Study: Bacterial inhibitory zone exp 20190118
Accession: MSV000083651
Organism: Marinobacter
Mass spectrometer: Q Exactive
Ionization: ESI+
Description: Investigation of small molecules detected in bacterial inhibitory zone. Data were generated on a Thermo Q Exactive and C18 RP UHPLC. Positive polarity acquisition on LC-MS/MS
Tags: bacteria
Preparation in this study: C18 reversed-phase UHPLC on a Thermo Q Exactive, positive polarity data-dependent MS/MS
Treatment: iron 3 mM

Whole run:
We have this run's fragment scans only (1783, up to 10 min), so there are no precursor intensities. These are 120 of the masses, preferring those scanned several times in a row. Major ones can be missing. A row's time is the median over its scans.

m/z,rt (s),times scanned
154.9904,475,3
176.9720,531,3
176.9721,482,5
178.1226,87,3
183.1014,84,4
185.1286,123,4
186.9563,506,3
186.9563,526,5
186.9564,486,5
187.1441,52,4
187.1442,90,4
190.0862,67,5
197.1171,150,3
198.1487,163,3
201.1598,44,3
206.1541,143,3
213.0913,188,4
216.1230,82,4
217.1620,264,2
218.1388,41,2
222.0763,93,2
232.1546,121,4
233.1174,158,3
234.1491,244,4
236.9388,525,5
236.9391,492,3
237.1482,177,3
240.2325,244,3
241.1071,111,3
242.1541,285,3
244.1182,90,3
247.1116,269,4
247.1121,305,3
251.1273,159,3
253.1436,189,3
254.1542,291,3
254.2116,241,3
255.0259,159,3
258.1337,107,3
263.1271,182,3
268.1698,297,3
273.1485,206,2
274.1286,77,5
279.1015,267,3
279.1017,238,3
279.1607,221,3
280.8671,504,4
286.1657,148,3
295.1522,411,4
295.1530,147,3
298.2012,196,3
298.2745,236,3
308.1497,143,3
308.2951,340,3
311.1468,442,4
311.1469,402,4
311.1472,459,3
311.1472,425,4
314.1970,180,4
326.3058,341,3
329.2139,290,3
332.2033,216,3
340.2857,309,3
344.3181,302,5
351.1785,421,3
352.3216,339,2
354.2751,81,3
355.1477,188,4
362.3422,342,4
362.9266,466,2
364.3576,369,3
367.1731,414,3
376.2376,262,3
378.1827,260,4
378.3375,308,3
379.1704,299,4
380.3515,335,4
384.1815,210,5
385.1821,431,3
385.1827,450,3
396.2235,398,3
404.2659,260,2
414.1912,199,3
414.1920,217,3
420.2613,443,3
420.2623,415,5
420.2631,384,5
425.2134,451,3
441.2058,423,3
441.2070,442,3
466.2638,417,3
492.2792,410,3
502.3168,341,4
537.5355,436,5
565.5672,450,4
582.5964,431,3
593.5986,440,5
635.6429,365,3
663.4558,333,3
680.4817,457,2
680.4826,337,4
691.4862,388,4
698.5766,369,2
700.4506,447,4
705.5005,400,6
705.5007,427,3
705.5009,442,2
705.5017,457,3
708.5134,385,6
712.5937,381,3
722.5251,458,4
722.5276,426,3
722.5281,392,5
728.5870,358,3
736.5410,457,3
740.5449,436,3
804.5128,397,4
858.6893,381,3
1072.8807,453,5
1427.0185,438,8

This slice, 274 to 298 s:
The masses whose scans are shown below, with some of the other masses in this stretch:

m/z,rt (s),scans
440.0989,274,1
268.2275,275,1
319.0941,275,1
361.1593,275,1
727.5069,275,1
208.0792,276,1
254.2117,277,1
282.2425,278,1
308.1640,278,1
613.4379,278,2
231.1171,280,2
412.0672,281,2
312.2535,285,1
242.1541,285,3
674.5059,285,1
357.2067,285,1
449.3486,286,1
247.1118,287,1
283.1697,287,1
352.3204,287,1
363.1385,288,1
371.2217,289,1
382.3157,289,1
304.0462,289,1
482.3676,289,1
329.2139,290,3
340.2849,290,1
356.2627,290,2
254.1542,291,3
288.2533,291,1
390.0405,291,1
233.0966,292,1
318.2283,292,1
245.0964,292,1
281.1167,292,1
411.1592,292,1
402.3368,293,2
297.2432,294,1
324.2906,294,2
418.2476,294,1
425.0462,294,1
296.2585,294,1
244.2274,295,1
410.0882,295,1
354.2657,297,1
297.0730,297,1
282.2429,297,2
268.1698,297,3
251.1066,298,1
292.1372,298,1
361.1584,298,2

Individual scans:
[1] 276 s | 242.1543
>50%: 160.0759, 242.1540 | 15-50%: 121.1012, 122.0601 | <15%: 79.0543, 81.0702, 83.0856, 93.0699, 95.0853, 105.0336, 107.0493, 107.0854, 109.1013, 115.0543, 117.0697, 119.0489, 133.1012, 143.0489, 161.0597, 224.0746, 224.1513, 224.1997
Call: The ion is C16H20NO+. (p = 1.00).
Annotated peaks:
  79.0543: C6H7+ (loss of C10H13NO)
  83.0856: C6H11+ (loss of C10H9NO)
  93.0699: C7H9+ (loss of C9H11NO)
  95.0853: C7H11+ (loss of C9H9NO)
  105.0336: C7H5O+ (loss of C9H15N)
  117.0697: C9H9+ (loss of C7H11NO)
  119.0489: C8H7O+ (loss of C8H13N)
  121.1012: C9H13+ (loss of C7H7NO)
  122.0601: C7H8NO+ (loss of C9H12)
  160.0759: C10H10NO+ (loss of C6H10)
  242.1540: C16H20NO+ (precursor)

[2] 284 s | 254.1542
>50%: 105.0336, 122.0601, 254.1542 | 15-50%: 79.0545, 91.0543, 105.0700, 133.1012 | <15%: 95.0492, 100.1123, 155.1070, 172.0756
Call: [M+H]+ of C17H19NO; best candidate, uncertain: N-(2-methyl-1-phenylpropan-2-yl)benzamide, CC(C)(Cc1ccccc1)NC(=O)c1ccccc1. (p = 0.61). Class: Benzene and substituted derivatives.
Annotated peaks:
  79.0545: C6H7+ (loss of C11H13NO)
  91.0543: C7H7+ (loss of C10H13NO)
  105.0336: C7H5O+ (loss of C10H15N)
  105.0700: C8H9+ (loss of C9H11NO)
  122.0601: C7H8NO+ (loss of C10H12)
  133.1012: C10H13+ (loss of C7H7NO)
  172.0756: C11H10NO+ (loss of C6H10)
  254.1542: C17H20NO+ (precursor)
Structure candidates for C17H19NO [M+H]+, most likely first:
  61% N-(2-methyl-1-phenylpropan-2-yl)benzamide, CC(C)(Cc1ccccc1)NC(=O)c1ccccc1
  39% something else

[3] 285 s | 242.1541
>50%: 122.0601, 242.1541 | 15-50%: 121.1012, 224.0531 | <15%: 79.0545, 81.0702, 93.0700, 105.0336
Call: The ion is C16H20NO+. (p = 1.00). Class: Benzene and substituted derivatives.
Annotated peaks:
  79.0545: C6H7+ (loss of C10H13NO)
  93.0700: C7H9+ (loss of C9H11NO)
  105.0336: C7H5O+ (loss of C9H15N)
  121.1012: C9H13+ (loss of C7H7NO)
  122.0601: C7H8NO+ (loss of C9H12)
  242.1541: C16H20NO+ (precursor)

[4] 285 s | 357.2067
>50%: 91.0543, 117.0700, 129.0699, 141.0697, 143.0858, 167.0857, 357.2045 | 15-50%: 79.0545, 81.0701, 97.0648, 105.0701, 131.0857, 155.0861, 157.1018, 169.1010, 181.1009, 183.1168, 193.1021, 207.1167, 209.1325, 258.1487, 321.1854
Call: The ion is C22H29O4+. (p = 1.00).
Annotated peaks:
  79.0545: C6H7+
  81.0701: C6H9+
  91.0543: C7H7+
  97.0648: C6H9O+
  105.0701: C8H9+
  117.0700: C9H9+
  129.0699: C10H9+
  131.0857: C10H11+
  141.0697: C11H9+
  143.0858: C11H11+
  155.0861: C12H11+
  157.1018: C12H13+
  167.0857: C13H11+ (loss of C9H18O4)
  169.1010: C13H13+ (loss of C9H16O4)
  181.1009: C14H13+ (loss of C8H16O4)
  183.1168: C14H15+ (loss of C8H14O4)
  193.1021: C15H13+ (loss of C7H16O4)
  207.1167: C16H15+ (loss of C6H14O4)
  209.1325: C16H17+ (loss of C6H12O4)
  321.1854: C22H25O2+ (loss of 2 H2O)
  357.2045: C22H29O4+ (precursor)

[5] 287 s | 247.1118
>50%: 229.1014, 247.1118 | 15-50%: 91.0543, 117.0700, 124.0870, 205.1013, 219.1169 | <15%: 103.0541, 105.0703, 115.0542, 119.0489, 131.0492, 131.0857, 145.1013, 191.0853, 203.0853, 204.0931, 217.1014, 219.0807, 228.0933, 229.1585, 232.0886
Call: Likely formula C18H14O ([M+H]+, ion C18H15O+). (p = 0.84).
Annotated peaks:
  91.0543: C7H7+ (loss of C11H8O)
  103.0541: C8H7+ (loss of C10H8O)
  105.0703: C8H9+ (loss of C10H6O)
  115.0542: C9H7+ (loss of C9H8O)
  117.0700: C9H9+ (loss of C9H6O)
  119.0489: C8H7O+ (loss of C10H8)
  131.0492: C9H7O+ (loss of C9H8)
  131.0857: C10H11+ (loss of C8H4O)
  191.0853: C15H11+ (loss of C3H4O)
  203.0853: C16H11+ (loss of C2H4O)
  205.1013: C16H13+ (loss of C2H2O)
  217.1014: C17H13+ (loss of CH2O)
  219.0807: C16H11O+ (loss of C2H4)
  219.1169: C17H15+ (loss of CO)
  229.1014: C18H13+ (loss of H2O)
  247.1118: C18H15O+ (precursor)

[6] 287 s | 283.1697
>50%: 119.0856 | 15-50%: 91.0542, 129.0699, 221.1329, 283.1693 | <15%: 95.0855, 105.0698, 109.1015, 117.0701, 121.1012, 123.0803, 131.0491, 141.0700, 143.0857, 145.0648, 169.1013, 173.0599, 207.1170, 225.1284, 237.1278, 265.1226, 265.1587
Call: The ion is C19H23O2+. (p = 0.95).
Annotated peaks:
  91.0542: C7H7+ (loss of C12H16O2)
  95.0855: C7H11+ (loss of C12H12O2)
  105.0698: C8H9+ (loss of C11H14O2)
  109.1015: C8H13+ (loss of C11H10O2)
  117.0701: C9H9+ (loss of C10H14O2)
  119.0856: C9H11+ (loss of C10H12O2)
  121.1012: C9H13+ (loss of C10H10O2)
  129.0699: C10H9+ (loss of C9H14O2)
  131.0491: C9H7O+ (loss of C10H16O)
  141.0700: C11H9+ (loss of C8H14O2)
  143.0857: C11H11+ (loss of C8H12O2)
  145.0648: C10H9O+ (loss of C9H14O)
  169.1013: C13H13+ (loss of C6H10O2)
  173.0599: C11H9O2+ (loss of C8H14)
  207.1170: C16H15+ (loss of C3H8O2)
  221.1329: C17H17+ (loss of C2H6O2)
  225.1284: C16H17O+ (loss of C3H6O)
  237.1278: C17H17O+ (loss of C2H6O)
  265.1587: C19H21O+ (loss of H2O)
  283.1693: C19H23O2+ (precursor)

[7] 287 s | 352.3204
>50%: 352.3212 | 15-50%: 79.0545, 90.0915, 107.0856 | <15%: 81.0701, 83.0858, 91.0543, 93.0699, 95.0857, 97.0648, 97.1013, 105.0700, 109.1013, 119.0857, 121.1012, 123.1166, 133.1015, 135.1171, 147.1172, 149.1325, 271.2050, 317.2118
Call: Tentative composition C22H42NO2+. (p = 0.82).
Annotated peaks:
  79.0545: C6H7+
  81.0701: C6H9+
  83.0858: C6H11+
  90.0915: C4H12NO+
  91.0543: C7H7+
  93.0699: C7H9+
  95.0857: C7H11+
  97.0648: C6H9O+
  97.1013: C7H13+
  105.0700: C8H9+
  107.0856: C8H11+
  109.1013: C8H13+
  119.0857: C9H11+
  121.1012: C9H13+
  123.1166: C9H15+
  133.1015: C10H13+
  135.1171: C10H15+
  147.1172: C11H15+
  149.1325: C11H17+
  352.3212: C22H42NO2+ (precursor)

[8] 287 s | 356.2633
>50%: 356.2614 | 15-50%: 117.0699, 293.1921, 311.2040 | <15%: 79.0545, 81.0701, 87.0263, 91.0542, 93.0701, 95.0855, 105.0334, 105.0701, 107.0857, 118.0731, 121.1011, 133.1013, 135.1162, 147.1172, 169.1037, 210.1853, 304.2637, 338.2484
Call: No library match. Ranked ion formulas (unconfirmed): C20H38NO2S+, score 0.46. Losses from the precursor: C2H7N to 311.2040. By mass alone: 147.1172 C11H15+, 133.1013 C10H13+, 121.1011 C9H13+, 117.0699 C9H9+, 107.0857 C8H11+, 105.0701 C8H9+, 95.0855 C7H11+, 93.0701 C7H9+, 91.0542 C7H7+, 81.0701 C6H9+, 79.0545 C6H7+. Commonly read as 91.0542 (benzyl or tropylium), though other structures fit.

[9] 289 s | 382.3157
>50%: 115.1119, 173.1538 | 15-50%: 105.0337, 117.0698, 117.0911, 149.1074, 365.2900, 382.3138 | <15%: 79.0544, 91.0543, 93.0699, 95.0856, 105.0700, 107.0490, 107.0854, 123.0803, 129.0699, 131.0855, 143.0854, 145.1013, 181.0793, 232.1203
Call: Likely formula C19H40O6 ([M+NH4]+, ion C19H44NO6+). (p = 0.92).
Annotated peaks:
  79.0544: C6H7+
  91.0543: C7H7+
  93.0699: C7H9+
  95.0856: C7H11+
  105.0337: C7H5O+
  105.0700: C8H9+
  107.0490: C7H7O+
  107.0854: C8H11+
  115.1119: C7H15O+
  117.0698: C9H9+
  117.0911: C6H13O2+
  129.0699: C10H9+
  131.0855: C10H11+
  143.0854: C11H11+
  145.1013: C11H13+
  173.1538: C10H21O2+
  365.2900: C19H41O6+ (loss of NH3)
  382.3138: C19H44NO6+ (precursor)
Structure candidates for C19H40O6 [M+NH4]+, most likely first:
  7% 5,8,11,14-tetramethyl-4,7,10,13,16-pentaoxaicosan-2-ol, CCCCOCC(C)OCC(C)OCC(C)OCC(C)OCC(C)O
  4% CCCCOC(C)COC(C)COC(C)COC(C)COC(C)CO
  89% something else

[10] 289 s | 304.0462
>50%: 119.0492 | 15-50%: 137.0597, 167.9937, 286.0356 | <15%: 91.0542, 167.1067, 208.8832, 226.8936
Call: Likely formula C15H13NO2S2 ([M+H]+, ion C15H14NO2S2+). (p = 0.97). Class: Benzothiazoles.
Annotated peaks:
  91.0542: C7H7+
  119.0492: C8H7O+ (loss of C7H7NOS2)
  137.0597: C8H9O2+ (loss of C7H5NS2)
  167.9937: C7H6NS2+ (loss of C8H8O2)
  286.0356: C15H12NOS2+ (loss of H2O)

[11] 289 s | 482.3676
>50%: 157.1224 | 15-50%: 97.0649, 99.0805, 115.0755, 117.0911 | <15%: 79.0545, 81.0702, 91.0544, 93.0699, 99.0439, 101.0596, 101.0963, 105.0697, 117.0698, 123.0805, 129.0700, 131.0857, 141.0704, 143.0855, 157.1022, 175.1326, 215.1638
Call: Likely formula C24H48O8 ([M+NH4]+, ion C24H52NO8+). (p = 0.90).
Annotated peaks:
  79.0545: C6H7+
  81.0702: C6H9+
  91.0544: C7H7+
  93.0699: C7H9+
  97.0649: C6H9O+
  99.0439: C5H7O2+
  99.0805: C6H11O+
  101.0596: C5H9O2+
  101.0963: C6H13O+
  105.0697: C8H9+
  115.0755: C6H11O2+
  117.0698: C9H9+
  117.0911: C6H13O2+
  129.0700: C10H9+
  131.0857: C10H11+
  141.0704: C11H9+
  143.0855: C11H11+
  157.1022: C12H13+
  157.1224: C9H17O2+
  175.1326: C9H19O3+
  215.1638: C12H23O3+

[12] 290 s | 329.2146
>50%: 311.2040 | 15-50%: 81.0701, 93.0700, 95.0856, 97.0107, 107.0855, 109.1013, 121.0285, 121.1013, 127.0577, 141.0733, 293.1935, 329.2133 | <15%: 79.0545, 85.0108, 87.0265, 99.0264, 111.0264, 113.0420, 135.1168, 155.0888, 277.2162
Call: Tentative composition C18H33O3S+. (p = 0.76).
Annotated peaks:
  79.0545: C6H7+
  81.0701: C6H9+
  85.0108: C4H5S+
  87.0265: C4H7S+
  93.0700: C7H9+
  95.0856: C7H11+
  97.0107: C5H5S+
  99.0264: C5H7S+
  107.0855: C8H11+
  109.1013: C8H13+
  111.0264: C6H7S+
  113.0420: C6H9S+
  121.0285: C7H5O2+
  121.1013: C9H13+
  127.0577: C7H11S+
  135.1168: C10H15+ (loss of C8H18O3S)
  141.0733: C8H13S+ (loss of C10H20O3)
  155.0888: C9H15S+ (loss of C9H18O3)
  277.2162: C18H29O2+
  293.1935: C18H29OS+ (loss of 2 H2O)
  311.2040: C18H31O2S+ (loss of H2O)
  329.2133: C18H33O3S+ (precursor)

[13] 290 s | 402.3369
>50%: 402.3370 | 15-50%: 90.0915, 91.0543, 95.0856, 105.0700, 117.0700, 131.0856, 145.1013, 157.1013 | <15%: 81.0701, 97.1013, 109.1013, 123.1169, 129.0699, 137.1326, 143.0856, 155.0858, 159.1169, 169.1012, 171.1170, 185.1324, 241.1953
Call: Likely formula C26H43NO2 ([M+H]+, ion C26H44NO2+). (p = 0.72).
Annotated peaks:
  81.0701: C6H9+
  90.0915: C4H12NO+
  91.0543: C7H7+
  95.0856: C7H11+
  97.1013: C7H13+
  105.0700: C8H9+
  109.1013: C8H13+
  117.0700: C9H9+
  123.1169: C9H15+
  129.0699: C10H9+
  131.0856: C10H11+
  137.1326: C10H17+
  143.0856: C11H11+
  145.1013: C11H13+
  155.0858: C12H11+
  157.1013: C12H13+
  159.1169: C12H15+
  169.1012: C13H13+
  171.1170: C13H15+
  185.1324: C14H17+
  241.1953: C18H25+ (loss of C8H19NO2)
  402.3370: C26H44NO2+ (precursor)

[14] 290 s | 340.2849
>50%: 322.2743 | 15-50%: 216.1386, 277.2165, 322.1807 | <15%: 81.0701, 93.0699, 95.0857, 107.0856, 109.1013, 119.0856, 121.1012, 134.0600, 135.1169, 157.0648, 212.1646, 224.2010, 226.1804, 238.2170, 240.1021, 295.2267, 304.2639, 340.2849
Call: The ion is C20H38NO3+. (p = 1.00).
Annotated peaks:
  81.0701: C6H9+
  93.0699: C7H9+
  95.0857: C7H11+
  107.0856: C8H11+
  109.1013: C8H13+
  121.1012: C9H13+
  134.0600: C8H8NO+
  135.1169: C10H15+
  212.1646: C12H22NO2+ (loss of C8H16O)
  224.2010: C14H26NO+ (loss of C6H12O2)
  226.1804: C13H24NO2+ (loss of C7H14O)
  277.2165: C18H29O2+
  295.2267: C18H31O3+ (loss of C2H7N)
  304.2639: C20H34NO+ (loss of 2 H2O)
  322.2743: C20H36NO2+ (loss of H2O)
  340.2849: C20H38NO3+ (precursor)

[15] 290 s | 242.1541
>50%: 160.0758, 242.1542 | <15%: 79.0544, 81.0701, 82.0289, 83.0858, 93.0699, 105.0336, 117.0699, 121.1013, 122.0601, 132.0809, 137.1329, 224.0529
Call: The ion is C16H20NO+. (p = 1.00).
Annotated peaks:
  82.0289: C4H4NO+ (loss of C12H16)
  93.0699: C7H9+ (loss of C9H11NO)
  105.0336: C7H5O+ (loss of C9H15N)
  117.0699: C9H9+ (loss of C7H11NO)
  121.1013: C9H13+ (loss of C7H7NO)
  122.0601: C7H8NO+ (loss of C9H12)
  132.0809: C9H10N+ (loss of C7H10O)
  160.0758: C10H10NO+ (loss of C6H10)
  242.1542: C16H20NO+ (precursor)

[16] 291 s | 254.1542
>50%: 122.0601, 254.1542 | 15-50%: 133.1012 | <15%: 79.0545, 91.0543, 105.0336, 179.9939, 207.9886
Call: [M+H]+ of C17H19NO; best candidate, uncertain: N-(2-methyl-1-phenylpropan-2-yl)benzamide, CC(C)(Cc1ccccc1)NC(=O)c1ccccc1. (p = 0.61).
Annotated peaks:
  79.0545: C6H7+ (loss of C11H13NO)
  91.0543: C7H7+ (loss of C10H13NO)
  105.0336: C7H5O+ (loss of C10H15N)
  122.0601: C7H8NO+ (loss of C10H12)
  133.1012: C10H13+ (loss of C7H7NO)
  254.1542: C17H20NO+ (precursor)
Structure candidates for C17H19NO [M+H]+, most likely first:
  61% N-(2-methyl-1-phenylpropan-2-yl)benzamide, CC(C)(Cc1ccccc1)NC(=O)c1ccccc1
  39% something else

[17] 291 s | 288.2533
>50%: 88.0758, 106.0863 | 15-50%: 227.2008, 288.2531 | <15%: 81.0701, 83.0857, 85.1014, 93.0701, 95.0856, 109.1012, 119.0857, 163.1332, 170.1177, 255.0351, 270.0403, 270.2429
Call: [M+H]+ of C16H33NO3: Lauryl diethanolamide, CCCCCCCCCCCC(=O)N(CCO)CCO, or an isomer much like it. (p = 0.99).
Annotated peaks:
  88.0758: C4H10NO+
  106.0863: C4H12NO2+ (loss of C12H22O)
  227.2008: C14H27O2+ (loss of C2H7NO)
  270.2429: C16H32NO2+ (loss of H2O)
  288.2531: C16H34NO3+ (precursor)
Structure candidates for C16H33NO3 [M+H]+, most likely first:
  16% Lauryl diethanolamide, CCCCCCCCCCCC(=O)N(CCO)CCO
  84% something else

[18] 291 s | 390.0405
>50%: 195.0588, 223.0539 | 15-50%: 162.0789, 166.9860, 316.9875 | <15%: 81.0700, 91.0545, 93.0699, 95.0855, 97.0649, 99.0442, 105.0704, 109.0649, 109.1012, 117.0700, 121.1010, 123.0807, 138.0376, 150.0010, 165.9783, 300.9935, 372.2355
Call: Likely formula C17H15N3O2S3 ([M+H]+, ion C17H16N3O2S3+). (p = 0.84).
Annotated peaks:
  97.0649: C6H9O+
  105.0704: C8H9+
  117.0700: C9H9+
  138.0376: C7H8NS+
  150.0010: C7H4NOS+
  162.0789: C9H10N2O+•
  165.9783: C7H4NS2+
  166.9860: C7H5NS2+•
  195.0588: C9H11N2OS+ (loss of C8H5NOS2)
  223.0539: C10H11N2O2S+ (loss of C7H5NS2)
  316.9875: C14H9N2OS3+ (loss of C3H7NO)

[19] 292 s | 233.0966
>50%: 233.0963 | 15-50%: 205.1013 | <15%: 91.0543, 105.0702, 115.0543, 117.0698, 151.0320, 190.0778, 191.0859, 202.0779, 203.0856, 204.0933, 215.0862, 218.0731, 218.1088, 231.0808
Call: The ion is C17H13O+. (p = 1.00).
Annotated peaks:
  91.0543: C7H7+ (loss of C10H6O)
  115.0543: C9H7+ (loss of C8H6O)
  190.0778: C15H10+•
  203.0856: C16H11+ (loss of CH2O)
  205.1013: C16H13+ (loss of CO)
  215.0862: C17H11+ (loss of H2O)
  218.0731: C16H10O+•
  233.0963: C17H13O+ (precursor)

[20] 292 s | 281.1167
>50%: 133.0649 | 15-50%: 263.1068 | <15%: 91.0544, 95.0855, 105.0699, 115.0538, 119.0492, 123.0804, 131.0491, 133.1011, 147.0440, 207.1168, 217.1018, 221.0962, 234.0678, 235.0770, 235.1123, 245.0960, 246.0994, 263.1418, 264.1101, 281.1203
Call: The ion is C18H17O3+. (p = 0.95).
Annotated peaks:
  91.0544: C7H7+ (loss of C11H10O3)
  105.0699: C8H9+ (loss of C10H8O3)
  119.0492: C8H7O+ (loss of C10H10O2)
  133.0649: C9H9O+ (loss of C9H8O2)
  133.1011: C10H13+ (loss of C8H4O3)
  217.1018: C17H13+ (loss of CH2O2 + H2O)
  221.0962: C16H13O+ (loss of C2H4O2)
  235.1123: C17H15O+ (loss of CH2O2)
  263.1068: C18H15O2+ (loss of H2O)
  281.1203: C18H17O3+ (precursor)

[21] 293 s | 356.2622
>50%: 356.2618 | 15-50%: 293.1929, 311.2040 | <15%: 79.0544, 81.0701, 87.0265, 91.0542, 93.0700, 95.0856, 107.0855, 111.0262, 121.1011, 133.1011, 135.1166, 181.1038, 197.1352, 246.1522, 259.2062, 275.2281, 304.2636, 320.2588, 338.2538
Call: Ion C20H38NO2S+; neutral C20H37NO2S, RDBE 3; structure open.
Annotated peaks:
  79.0544: C6H7+
  81.0701: C6H9+
  87.0265: C4H7S+
  91.0542: C7H7+
  93.0700: C7H9+
  95.0856: C7H11+
  107.0855: C8H11+
  111.0262: C6H7S+
  121.1011: C9H13+
  133.1011: C10H13+
  135.1166: C10H15+
  181.1038: C11H17S+ (loss of C9H21NO2)
  197.1352: C12H21S+ (loss of C8H17NO2)
  246.1522: C12H24NO2S+ (loss of C8H14)
  259.2062: C18H27O+
  293.1929: C18H29OS+
  304.2636: C20H34NO+
  311.2040: C18H31O2S+ (loss of C2H7N)
  320.2588: C20H34NO2+
  338.2538: C20H36NOS+ (loss of H2O)
  356.2618: C20H38NO2S+ (precursor)

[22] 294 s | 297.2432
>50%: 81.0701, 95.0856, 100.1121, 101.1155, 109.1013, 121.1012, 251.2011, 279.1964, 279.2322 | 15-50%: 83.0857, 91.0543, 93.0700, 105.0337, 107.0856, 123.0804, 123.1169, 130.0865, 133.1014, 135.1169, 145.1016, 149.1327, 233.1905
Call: The ion is C18H33O3+. (p = 1.00).
Annotated peaks:
  81.0701: C6H9+
  83.0857: C6H11+
  91.0543: C7H7+
  93.0700: C7H9+
  95.0856: C7H11+
  105.0337: C7H5O+
  107.0856: C8H11+ (loss of C10H22O3)
  109.1013: C8H13+ (loss of C10H20O3)
  121.1012: C9H13+ (loss of C9H20O3)
  123.1169: C9H15+ (loss of C9H18O3)
  133.1014: C10H13+
  135.1169: C10H15+ (loss of C8H18O3)
  145.1016: C11H13+
  149.1327: C11H17+ (loss of C7H16O3)
  233.1905: C16H25O+
  251.2011: C16H27O2+ (loss of C2H6O)
  279.2322: C18H31O2+ (loss of H2O)

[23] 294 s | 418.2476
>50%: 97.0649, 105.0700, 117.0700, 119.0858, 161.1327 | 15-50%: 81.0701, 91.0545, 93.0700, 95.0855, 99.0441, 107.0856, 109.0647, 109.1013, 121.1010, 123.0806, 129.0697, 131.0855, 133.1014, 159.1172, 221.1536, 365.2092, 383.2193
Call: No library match. Formula: undetermined. By mass alone: 161.1327 C12H17+, 159.1172 C12H15+, 133.1014 C10H13+, 131.0855 C10H11+, 129.0697 C10H9+, 121.1010 C9H13+, 119.0858 C9H11+, 117.0700 C9H9+, 109.1013 C8H13+, 107.0856 C8H11+, 105.0700 C8H9+, 95.0855 C7H11+, 93.0700 C7H9+, 91.0545 C7H7+, 81.0701 C6H9+. Commonly read as 91.0545 (benzyl or tropylium), though other structures fit.

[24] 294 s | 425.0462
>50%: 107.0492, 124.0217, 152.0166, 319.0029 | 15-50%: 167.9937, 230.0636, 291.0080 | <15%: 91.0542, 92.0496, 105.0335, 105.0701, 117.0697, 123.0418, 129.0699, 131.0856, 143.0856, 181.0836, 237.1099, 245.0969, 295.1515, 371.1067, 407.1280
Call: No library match. Formula: undetermined. By mass alone: 143.0856 C11H11+, 131.0856 C10H11+, 129.0699 C10H9+, 117.0697 C9H9+, 92.0496 C6H6N+, 91.0542 C7H7+.

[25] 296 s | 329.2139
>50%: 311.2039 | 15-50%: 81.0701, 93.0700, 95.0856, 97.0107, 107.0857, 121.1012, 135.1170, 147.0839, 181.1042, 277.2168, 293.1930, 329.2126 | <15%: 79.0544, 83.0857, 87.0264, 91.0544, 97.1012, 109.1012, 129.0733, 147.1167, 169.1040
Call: Tentative composition C18H33O3S+. This scan alone may not settle the call. (p = 0.75).
Annotated peaks:
  79.0544: C6H7+
  81.0701: C6H9+
  83.0857: C6H11+
  87.0264: C4H7S+
  91.0544: C7H7+
  93.0700: C7H9+
  95.0856: C7H11+
  97.0107: C5H5S+
  97.1012: C7H13+
  107.0857: C8H11+
  109.1012: C8H13+
  121.1012: C9H13+
  129.0733: C7H13S+
  135.1170: C10H15+ (loss of C8H18O3S)
  147.0839: C7H15OS+ (loss of C11H18O2)
  147.1167: C11H15+
  169.1040: C10H17S+ (loss of C8H16O3)
  181.1042: C11H17S+ (loss of C7H16O3)
  277.2168: C18H29O2+
  293.1930: C18H29OS+ (loss of 2 H2O)
  311.2039: C18H31O2S+ (loss of H2O)
  329.2126: C18H33O3S+ (precursor)

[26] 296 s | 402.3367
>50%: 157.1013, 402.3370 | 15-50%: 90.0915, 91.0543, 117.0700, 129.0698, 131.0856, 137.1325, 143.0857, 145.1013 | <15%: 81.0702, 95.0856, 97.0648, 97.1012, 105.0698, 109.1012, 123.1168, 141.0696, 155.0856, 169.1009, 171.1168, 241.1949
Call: Likely formula C26H43NO2 ([M+H]+, ion C26H44NO2+). (p = 0.72).
Annotated peaks:
  81.0702: C6H9+
  90.0915: C4H12NO+
  91.0543: C7H7+
  95.0856: C7H11+
  97.0648: C6H9O+
  97.1012: C7H13+
  105.0698: C8H9+
  109.1012: C8H13+
  117.0700: C9H9+
  123.1168: C9H15+
  129.0698: C10H9+
  131.0856: C10H11+
  137.1325: C10H17+
  141.0696: C11H9+
  143.0857: C11H11+
  145.1013: C11H13+
  155.0856: C12H11+
  157.1013: C12H13+
  169.1009: C13H13+
  171.1168: C13H15+
  241.1949: C18H25+ (loss of C8H19NO2)
  402.3370: C26H44NO2+ (precursor)

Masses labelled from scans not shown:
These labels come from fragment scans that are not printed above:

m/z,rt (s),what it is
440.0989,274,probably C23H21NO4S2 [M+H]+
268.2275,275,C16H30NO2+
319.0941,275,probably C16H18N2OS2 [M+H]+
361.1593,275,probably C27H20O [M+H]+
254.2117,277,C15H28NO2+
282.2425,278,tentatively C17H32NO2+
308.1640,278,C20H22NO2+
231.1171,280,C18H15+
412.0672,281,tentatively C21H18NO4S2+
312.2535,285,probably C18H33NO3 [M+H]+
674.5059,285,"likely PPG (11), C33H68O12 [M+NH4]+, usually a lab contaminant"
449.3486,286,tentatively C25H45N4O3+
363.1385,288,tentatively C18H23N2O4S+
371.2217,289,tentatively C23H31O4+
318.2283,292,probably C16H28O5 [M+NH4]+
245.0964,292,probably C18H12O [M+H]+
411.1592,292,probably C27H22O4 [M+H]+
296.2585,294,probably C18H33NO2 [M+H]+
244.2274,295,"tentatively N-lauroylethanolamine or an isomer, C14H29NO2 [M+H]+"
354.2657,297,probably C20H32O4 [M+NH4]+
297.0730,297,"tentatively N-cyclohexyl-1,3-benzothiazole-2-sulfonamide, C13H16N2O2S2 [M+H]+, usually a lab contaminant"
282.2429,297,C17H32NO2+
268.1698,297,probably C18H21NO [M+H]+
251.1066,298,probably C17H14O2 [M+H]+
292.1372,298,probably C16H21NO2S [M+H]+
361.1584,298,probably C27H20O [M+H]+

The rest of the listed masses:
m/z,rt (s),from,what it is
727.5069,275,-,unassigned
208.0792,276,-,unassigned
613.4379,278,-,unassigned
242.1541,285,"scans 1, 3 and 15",C16H20NO+
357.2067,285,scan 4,C22H29O4+
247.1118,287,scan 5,probably C18H14O [M+H]+
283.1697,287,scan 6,C19H23O2+
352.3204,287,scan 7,tentatively C22H42NO2+
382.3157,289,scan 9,probably C19H40O6 [M+NH4]+
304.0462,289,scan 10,probably C15H13NO2S2 [M+H]+
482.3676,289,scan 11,probably C24H48O8 [M+NH4]+
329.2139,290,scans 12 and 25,tentatively C18H33O3S+
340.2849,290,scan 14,C20H38NO3+
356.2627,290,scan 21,C20H38NO2S+
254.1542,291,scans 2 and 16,"tentatively N-(2-methyl-1-phenylpropan-2-yl)benzamide, C17H19NO [M+H]+"
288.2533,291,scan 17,"Lauryl diethanolamide or an isomer, C16H33NO3 [M+H]+, usually a lab contaminant"
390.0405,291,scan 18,probably C17H15N3O2S3 [M+H]+
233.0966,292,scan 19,C17H13O+
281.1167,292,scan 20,C18H17O3+
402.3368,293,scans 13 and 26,probably C26H43NO2 [M+H]+
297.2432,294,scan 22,C18H33O3+
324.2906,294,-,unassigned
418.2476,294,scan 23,unassigned
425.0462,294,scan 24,unassigned
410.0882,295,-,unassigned